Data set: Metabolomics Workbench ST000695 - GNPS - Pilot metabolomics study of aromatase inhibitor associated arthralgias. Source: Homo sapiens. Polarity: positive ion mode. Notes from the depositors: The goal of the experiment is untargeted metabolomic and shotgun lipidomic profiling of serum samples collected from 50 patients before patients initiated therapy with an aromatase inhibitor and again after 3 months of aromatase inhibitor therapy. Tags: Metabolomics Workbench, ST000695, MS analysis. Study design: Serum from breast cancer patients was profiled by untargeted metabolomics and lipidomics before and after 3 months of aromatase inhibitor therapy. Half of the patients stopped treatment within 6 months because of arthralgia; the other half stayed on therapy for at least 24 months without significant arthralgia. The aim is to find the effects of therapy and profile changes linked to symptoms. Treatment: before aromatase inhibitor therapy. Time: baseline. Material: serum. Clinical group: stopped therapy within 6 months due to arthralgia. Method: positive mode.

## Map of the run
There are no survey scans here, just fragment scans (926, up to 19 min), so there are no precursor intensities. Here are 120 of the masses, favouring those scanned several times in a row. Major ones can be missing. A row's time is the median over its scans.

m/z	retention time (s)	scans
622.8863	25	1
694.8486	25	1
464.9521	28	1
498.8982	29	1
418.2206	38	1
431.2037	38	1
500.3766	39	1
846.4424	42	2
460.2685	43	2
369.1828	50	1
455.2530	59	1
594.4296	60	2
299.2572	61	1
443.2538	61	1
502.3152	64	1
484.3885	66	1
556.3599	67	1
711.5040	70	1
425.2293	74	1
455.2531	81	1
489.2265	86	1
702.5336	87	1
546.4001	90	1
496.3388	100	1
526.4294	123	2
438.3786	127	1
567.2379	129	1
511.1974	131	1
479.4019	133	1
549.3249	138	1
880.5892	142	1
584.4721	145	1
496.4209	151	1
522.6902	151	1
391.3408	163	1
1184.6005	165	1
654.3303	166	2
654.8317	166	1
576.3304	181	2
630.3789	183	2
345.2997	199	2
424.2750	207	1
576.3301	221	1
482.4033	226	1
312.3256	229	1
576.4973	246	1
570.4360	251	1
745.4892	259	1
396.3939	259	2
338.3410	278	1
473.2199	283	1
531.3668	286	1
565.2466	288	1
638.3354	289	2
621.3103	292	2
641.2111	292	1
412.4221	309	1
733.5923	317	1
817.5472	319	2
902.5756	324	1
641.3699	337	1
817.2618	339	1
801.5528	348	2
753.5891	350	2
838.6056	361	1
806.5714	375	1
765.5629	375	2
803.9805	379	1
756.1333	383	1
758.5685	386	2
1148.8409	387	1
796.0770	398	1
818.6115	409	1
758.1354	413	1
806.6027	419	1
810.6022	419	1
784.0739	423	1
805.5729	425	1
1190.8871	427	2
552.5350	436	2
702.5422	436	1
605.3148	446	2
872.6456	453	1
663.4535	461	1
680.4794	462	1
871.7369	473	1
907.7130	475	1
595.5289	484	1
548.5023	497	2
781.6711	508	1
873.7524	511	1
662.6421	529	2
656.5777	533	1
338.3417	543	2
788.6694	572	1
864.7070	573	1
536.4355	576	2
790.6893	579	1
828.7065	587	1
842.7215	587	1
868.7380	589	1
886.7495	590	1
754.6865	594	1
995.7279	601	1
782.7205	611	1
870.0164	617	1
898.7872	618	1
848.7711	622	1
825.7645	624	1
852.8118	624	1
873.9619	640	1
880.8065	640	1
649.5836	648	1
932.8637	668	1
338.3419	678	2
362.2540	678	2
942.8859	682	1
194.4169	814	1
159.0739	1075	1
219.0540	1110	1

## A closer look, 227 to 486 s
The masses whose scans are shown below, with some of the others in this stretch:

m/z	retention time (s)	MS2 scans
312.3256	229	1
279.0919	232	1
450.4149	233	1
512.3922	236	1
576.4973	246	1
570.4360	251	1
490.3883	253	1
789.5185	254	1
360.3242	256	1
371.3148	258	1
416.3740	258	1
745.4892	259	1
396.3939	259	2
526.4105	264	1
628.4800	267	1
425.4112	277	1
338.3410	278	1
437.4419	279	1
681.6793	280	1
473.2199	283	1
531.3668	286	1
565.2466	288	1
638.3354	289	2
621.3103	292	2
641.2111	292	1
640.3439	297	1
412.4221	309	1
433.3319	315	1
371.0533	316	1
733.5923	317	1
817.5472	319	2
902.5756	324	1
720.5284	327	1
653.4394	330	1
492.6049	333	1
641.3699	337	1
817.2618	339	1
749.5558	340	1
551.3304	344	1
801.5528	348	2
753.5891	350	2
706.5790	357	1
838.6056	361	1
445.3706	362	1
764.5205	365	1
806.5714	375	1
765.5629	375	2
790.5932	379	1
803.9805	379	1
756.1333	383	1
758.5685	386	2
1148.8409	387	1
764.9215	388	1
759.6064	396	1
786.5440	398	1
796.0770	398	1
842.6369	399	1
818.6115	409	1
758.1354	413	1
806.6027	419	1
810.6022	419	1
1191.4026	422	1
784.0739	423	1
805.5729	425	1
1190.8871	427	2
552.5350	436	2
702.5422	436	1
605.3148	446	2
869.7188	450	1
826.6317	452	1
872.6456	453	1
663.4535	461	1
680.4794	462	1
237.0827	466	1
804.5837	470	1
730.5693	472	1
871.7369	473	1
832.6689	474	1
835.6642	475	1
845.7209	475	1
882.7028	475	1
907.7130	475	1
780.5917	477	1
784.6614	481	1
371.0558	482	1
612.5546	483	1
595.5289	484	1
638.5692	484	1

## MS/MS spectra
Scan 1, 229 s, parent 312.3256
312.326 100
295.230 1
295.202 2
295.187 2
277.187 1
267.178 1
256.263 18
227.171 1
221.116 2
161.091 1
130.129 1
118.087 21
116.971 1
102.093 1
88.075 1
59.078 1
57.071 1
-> Best ion formula, uncertain: C20H42NO+. This spectrum alone may not be enough to confirm it.

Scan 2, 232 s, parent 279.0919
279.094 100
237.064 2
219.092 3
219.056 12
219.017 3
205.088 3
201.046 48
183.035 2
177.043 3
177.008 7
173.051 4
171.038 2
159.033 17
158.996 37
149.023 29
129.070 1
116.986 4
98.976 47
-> Reads as metal adduct ion.

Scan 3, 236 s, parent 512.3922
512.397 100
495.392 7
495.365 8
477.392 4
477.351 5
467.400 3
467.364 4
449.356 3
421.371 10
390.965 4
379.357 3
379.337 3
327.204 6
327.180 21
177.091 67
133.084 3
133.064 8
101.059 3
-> Likely formula C29H50O6 ([M+NH4]+, ion C29H54NO6+). This scan alone may not settle the call.
Fragment ions:
- 512.397 C29H54NO6+ precursor
- 495.392 C29H53NO5+•
- 421.371 C27H49O3+ (loss of C2H5NO3)
- 379.357 C25H47O2+ (loss of C4H7NO4)
- 327.180 C17H27O6+ (loss of C12H27N)
- 177.091 C11H13O2+
- 133.064 C9H9O+
- 101.059 C5H9O2+

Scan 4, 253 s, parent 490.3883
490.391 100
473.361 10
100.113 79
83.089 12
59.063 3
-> Likely formula C30H51NO4 ([M+H]+, ion C30H52NO4+). Class: Steroids and steroid derivatives.
Fragment ions:
- 490.391 C30H52NO4+ precursor
- 473.361 C30H49O4+ (loss of NH3)
- 100.113 C6H14N+

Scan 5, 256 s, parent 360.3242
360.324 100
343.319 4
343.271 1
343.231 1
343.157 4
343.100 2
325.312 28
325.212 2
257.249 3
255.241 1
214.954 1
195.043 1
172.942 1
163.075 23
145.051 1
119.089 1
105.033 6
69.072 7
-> The ion is C22H43NNaO+. Another ion of the same compound would help confirm this.

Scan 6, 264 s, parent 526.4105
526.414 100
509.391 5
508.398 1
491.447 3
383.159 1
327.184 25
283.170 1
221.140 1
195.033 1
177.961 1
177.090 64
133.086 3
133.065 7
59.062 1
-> Formula: undetermined. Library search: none.

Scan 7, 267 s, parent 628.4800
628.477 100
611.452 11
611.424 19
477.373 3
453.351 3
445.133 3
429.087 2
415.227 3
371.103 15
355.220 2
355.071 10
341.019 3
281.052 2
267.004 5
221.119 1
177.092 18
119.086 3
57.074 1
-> Neutral losses: NH3 to 611.452. By mass alone: 119.086 C9H11+. Formula: undetermined. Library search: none.

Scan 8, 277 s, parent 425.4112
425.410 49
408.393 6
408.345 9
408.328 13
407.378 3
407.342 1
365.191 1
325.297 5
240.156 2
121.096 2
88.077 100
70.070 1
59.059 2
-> By mass alone: 88.077 C4H10NO+. Tentative formulas, best first: C26H53N2O2+, score 0.26. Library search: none.

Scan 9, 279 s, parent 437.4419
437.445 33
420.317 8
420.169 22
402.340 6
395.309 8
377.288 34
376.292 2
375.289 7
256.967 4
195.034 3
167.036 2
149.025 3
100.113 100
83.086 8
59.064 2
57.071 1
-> Likely formula C28H56N2O ([M+H]+, ion C28H57N2O+).
Fragment ions:
- 437.445 C28H57N2O+ precursor
- 100.113 C6H14N+
- 83.086 C6H11+

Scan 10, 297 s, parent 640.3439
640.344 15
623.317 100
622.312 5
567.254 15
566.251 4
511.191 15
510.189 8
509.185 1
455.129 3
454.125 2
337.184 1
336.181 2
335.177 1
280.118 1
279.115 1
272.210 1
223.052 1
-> Neutral losses: NH3 to 623.317. Tentative formulas, best first: C34H51NNaO9+, score 0.10. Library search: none.

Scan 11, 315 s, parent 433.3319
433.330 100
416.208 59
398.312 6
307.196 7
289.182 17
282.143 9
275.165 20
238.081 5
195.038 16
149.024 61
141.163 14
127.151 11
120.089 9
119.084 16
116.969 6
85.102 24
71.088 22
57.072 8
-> The ion is C27H45O4+. This scan alone may not settle the call.

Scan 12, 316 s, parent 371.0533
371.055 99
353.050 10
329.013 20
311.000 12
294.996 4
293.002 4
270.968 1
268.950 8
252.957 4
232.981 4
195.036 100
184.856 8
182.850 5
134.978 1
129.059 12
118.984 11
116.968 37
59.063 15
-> Reads as metal adduct ion. This scan alone may not settle the call.

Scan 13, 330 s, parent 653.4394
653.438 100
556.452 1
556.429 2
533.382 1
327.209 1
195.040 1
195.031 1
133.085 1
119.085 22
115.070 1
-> Best ion formula, uncertain: C40H61O7+. Another ion of the same compound would help confirm this.
Fragment ions:
- 653.438 C40H61O7+ precursor
- 556.429 C39H56O2+•
- 327.209 C25H27+
- 119.085 C9H11+

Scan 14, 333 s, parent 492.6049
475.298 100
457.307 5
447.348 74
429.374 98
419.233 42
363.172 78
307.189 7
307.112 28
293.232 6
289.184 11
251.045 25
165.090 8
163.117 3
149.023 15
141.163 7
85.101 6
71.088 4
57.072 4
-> By mass alone: 141.163 C10H21+, 85.101 C6H13+. Formula: undetermined. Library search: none.

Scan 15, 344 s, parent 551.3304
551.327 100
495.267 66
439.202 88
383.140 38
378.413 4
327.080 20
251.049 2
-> Likely formula C34H47O4P ([M+H]+, ion C34H48O4P+). Class: Organic phosphoric acids and derivatives. This scan alone may not settle the call.
Ranked candidates for C34H47O4P [M+H]+:
- 0.44 bis(2,4-ditert-butylphenyl) phenyl phosphate, CC(C)(C)c1ccc(OP(=O)(Oc2ccccc2)Oc2ccc(C(C)(C)C)cc2C(C)(C)C)c(C(C)(C)C)c1
- 0.56 not listed
Fragment ions:
- 551.327 C34H48O4P+ precursor
- 495.267 C30H40O4P+ (loss of C4H8)
- 439.202 C26H32O4P+ (loss of C8H16)
- 383.140 C22H24O4P+ (loss of C12H24)
- 327.080 C18H16O4P+

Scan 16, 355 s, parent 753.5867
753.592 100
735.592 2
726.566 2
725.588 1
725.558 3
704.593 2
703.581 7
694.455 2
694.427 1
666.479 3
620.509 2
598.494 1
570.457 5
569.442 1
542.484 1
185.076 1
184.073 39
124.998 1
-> Best ion formula, uncertain: C43H82N2O6P+. This scan alone may not settle the call.
Fragment ions:
- 753.592 C43H82N2O6P+ precursor
- 725.558 C41H78N2O6P+ (loss of C2H4)
- 184.073 C5H15NO4P+

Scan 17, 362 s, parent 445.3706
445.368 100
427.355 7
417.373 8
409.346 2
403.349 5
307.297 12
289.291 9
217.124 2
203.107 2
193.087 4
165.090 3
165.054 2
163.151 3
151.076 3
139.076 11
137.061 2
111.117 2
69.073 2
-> The ion is C29H49O3+.
Ranked candidates for C29H48O3 [M+H]+:
- 0.07 CC(=CCC1=C(C)C(=O)C2(C)OC2(C)C1=O)CCCC(C)CCCC(C)CCCC(C)C
- 0.04 Cc1c(C)c2c(c(C=O)c1O)CCC(C)(CCCC(C)CCCC(C)CCCC(C)C)O2
- 0.89 not listed
Fragment ions:
- 445.368 C29H49O3+ precursor
- 427.355 C29H47O2+ (loss of H2O)
- 417.373 C28H49O2+ (loss of CO)
- 409.346 C29H45O+ (loss of 2 H2O)
- 289.291 C21H37+ (loss of C8H12O3)
- 217.124 C14H17O2+
- 203.107 C13H15O2+
- 193.087 C11H13O3+
- 165.090 C10H13O2+
- 165.054 C9H9O3+
- 151.076 C9H11O2+
- 139.076 C8H11O2+
- 137.061 C8H9O2+
- 111.117 C8H15+

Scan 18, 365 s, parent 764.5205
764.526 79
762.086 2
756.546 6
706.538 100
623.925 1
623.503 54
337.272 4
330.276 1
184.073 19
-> The ion is C43H75NO8P+.

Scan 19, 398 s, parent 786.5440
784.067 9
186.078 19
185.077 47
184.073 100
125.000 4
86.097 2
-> Best ion formula, uncertain: C42H78N2O9P+. The selected precursor is its M+1 isotope peak.

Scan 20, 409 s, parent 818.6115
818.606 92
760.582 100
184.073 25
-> Tentatively the lipid PC O-40:7 (C48H84NO7P, [M+H]+).
Fragment ions:
- 818.606 C48H85NO7P+ precursor
- 760.582 C46H81O6P+•
- 184.073 C5H15NO4P+

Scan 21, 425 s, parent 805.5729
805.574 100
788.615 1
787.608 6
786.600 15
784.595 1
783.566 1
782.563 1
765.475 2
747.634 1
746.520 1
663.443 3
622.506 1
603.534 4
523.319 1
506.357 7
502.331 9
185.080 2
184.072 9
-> Best ion formula, uncertain: C42H82N2O10P+. Another ion of the same compound would help confirm this.

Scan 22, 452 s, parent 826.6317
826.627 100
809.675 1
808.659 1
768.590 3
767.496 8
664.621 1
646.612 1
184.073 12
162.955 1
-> Best ion formula, uncertain: C47H89NO8P+.
Fragment ions:
- 826.627 C47H89NO8P+ precursor
- 768.590 C44H83NO7P+ (loss of C3H6O)
- 646.612 C42H80NO3+ (loss of C5H9O5P)
- 184.073 C5H15NO4P+

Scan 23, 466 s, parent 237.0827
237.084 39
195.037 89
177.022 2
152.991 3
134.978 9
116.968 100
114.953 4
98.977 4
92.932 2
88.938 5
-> Reads as inorganic or metal-containing ion.

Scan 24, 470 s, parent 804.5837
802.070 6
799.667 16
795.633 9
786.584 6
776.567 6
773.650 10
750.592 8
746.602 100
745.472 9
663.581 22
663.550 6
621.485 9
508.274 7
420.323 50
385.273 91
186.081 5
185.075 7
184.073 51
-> The ion is C47H83NO7P+.
Fragment ions:
- 786.584 C47H81NO6P+ (loss of H2O)
- 663.550 C41H76O4P+ (loss of C6H7NO3)
- 420.323 C22H47NO4P+
- 184.073 C5H15NO4P+

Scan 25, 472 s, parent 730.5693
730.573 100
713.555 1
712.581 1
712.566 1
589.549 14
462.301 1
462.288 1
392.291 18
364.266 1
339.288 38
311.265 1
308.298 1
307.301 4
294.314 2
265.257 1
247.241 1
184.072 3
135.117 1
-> The ion is C41H81NO7P+.
Fragment ions:
- 730.573 C41H81NO7P+ precursor
- 392.291 C20H43NO4P+
- 339.288 C21H39O3+
- 307.301 C21H39O+

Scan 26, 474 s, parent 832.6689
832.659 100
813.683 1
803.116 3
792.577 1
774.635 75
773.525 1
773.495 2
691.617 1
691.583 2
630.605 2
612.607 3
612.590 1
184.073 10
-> Tentatively the lipid HexCer 42:2;O2 (C48H91NO8, [M+Na]+). Another ion of the same compound would help confirm this.

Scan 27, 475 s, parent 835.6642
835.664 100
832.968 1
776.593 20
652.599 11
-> Likely the lipid SM 42:2;O2 (C47H93N2O6P, [M+Na]+).
Fragment ions:
- 835.664 C47H93N2NaO6P+ precursor
- 776.593 C44H84NNaO6P+ (loss of C3H9N)

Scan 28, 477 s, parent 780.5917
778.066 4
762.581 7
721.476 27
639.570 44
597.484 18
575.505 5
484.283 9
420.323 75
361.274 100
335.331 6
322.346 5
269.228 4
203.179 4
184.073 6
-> The ion is C45H83NO7P+. Class: Glycerophospholipids.
Fragment ions:
- 762.581 C45H81NO6P+ (loss of H2O)
- 639.570 C43H75O3+ (loss of C2H8NO4P)
- 575.505 C37H67O4+
- 484.283 C25H43NO6P+
- 420.323 C22H47NO4P+
- 361.274 C23H37O3+
- 335.331 C23H43O+
- 322.346 C22H44N+
- 269.228 C20H29+
- 203.179 C15H23+
- 184.073 C5H15NO4P+

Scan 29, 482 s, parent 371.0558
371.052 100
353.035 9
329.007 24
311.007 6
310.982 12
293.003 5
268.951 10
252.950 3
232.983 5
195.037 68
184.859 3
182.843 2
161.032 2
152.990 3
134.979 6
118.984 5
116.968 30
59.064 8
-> Reads as metal adduct ion. This scan alone may not settle the call.

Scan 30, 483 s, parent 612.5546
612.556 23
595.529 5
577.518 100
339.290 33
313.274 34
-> Likely formula C37H70O5 ([M+NH4]+, ion C37H74NO5+). Class: Glycerolipids.
Fragment ions:
- 612.556 C37H74NO5+ precursor
- 595.529 C37H71O5+ (loss of NH3)
- 577.518 C37H69O4+ (loss of H2O + NH3)
- 339.290 C21H39O3+
- 313.274 C19H37O3+

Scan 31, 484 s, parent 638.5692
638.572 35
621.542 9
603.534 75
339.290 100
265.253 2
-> Likely formula C39H72O5 ([M+NH4]+, ion C39H76NO5+). Class: Glycerolipids.
Fragment ions:
- 638.572 C39H76NO5+ precursor
- 621.542 C39H73O5+ (loss of NH3)
- 603.534 C39H71O4+ (loss of H2O + NH3)
- 339.290 C21H39O3+

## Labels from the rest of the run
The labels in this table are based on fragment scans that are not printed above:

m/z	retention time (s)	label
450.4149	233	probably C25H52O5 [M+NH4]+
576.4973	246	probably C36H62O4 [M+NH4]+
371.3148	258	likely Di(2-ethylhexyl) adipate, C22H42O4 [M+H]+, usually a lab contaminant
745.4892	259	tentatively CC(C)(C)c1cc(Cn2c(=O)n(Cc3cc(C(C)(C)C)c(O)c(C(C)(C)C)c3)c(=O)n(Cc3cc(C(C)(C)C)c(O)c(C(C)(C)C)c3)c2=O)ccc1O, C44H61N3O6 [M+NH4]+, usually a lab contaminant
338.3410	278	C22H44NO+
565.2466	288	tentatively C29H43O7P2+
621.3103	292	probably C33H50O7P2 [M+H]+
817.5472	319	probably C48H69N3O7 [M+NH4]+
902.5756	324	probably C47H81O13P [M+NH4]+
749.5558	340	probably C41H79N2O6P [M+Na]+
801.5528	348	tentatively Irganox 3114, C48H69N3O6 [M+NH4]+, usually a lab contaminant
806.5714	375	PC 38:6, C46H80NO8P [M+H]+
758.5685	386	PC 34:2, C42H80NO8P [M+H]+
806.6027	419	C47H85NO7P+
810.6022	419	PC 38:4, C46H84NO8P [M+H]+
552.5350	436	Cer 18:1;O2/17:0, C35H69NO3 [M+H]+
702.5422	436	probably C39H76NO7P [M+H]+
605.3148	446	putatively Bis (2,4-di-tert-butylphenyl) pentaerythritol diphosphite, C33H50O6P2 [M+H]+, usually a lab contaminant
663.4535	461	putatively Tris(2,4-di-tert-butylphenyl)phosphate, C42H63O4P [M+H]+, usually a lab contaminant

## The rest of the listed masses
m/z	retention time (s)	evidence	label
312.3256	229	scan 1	tentatively C20H42NO+
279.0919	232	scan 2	probably a metal adduct ion
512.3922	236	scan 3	probably C29H50O6 [M+NH4]+
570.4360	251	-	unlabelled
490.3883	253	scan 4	probably C30H51NO4 [M+H]+
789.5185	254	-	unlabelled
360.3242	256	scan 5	probably C22H43NNaO+
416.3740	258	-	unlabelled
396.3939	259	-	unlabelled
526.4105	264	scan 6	unlabelled
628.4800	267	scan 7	unlabelled
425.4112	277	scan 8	unlabelled
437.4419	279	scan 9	probably C28H56N2O [M+H]+
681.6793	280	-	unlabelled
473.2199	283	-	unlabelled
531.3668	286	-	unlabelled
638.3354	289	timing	probably [M+NH4]+ of the molecule that gives 621.3103 (C33H50O7P2)
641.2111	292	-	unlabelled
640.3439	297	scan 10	unlabelled
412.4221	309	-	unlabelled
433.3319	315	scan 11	probably C27H45O4+
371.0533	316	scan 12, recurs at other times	probably a metal adduct ion (perhaps background, or a peak's tail)
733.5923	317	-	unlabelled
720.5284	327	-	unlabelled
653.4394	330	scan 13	tentatively C40H61O7+
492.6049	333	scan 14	unlabelled
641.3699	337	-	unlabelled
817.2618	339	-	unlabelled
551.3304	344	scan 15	probably C34H47O4P [M+H]+
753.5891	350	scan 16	tentatively C43H82N2O6P+
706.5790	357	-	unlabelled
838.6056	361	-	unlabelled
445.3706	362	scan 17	C29H49O3+
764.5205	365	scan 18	probably C43H75NO8P+
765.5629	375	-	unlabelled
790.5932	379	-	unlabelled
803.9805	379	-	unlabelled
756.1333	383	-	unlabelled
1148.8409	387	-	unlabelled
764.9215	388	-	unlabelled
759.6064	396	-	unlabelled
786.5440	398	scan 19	perhaps an isotope peak of C42H78N2O9P+
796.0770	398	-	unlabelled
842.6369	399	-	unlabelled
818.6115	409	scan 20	tentatively PC O-40:7, C48H84NO7P [M+H]+
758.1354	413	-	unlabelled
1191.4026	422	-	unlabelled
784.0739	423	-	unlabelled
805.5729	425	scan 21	tentatively C42H82N2O10P+
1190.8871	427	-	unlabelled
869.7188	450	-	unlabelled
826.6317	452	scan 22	tentatively C47H89NO8P+
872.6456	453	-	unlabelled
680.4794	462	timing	probably [M+NH4]+ of the molecule that gives 663.4535 (putatively Tris(2,4-di-tert-butylphenyl)phosphate), usually a lab contaminant
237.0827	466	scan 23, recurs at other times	probably an inorganic or metal-containing ion (perhaps background, or a peak's tail)
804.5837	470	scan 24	C47H83NO7P+
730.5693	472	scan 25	C41H81NO7P+
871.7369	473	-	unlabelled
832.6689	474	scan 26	tentatively HexCer 42:2;O2, C48H91NO8 [M+Na]+
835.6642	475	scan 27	likely SM 42:2;O2, C47H93N2O6P [M+Na]+
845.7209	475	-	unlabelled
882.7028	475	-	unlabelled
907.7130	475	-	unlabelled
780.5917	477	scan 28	C45H83NO7P+
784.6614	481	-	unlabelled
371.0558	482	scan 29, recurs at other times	probably a metal adduct ion (perhaps background, or a peak's tail)
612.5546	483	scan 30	probably C37H70O5 [M+NH4]+
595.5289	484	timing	probably [M+H]+ of the molecule that gives 612.5546 (C37H70O5)
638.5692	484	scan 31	probably C39H72O5 [M+NH4]+

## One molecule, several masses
- At 292 s, 2 masses probably come from one molecule, C33H50O7P2: 621.3103 [M+H]+ and 638.3354 [M+NH4]+.
- At 461 s, 2 masses probably come from one molecule, putatively Tris(2,4-di-tert-butylphenyl)phosphate (C42H63O4P), usually a lab contaminant: 663.4535 [M+H]+ and 680.4794 [M+NH4]+.
- At 483 s, 2 masses probably come from one molecule, C37H70O5: 612.5546 [M+NH4]+ and 595.5289 [M+H]+.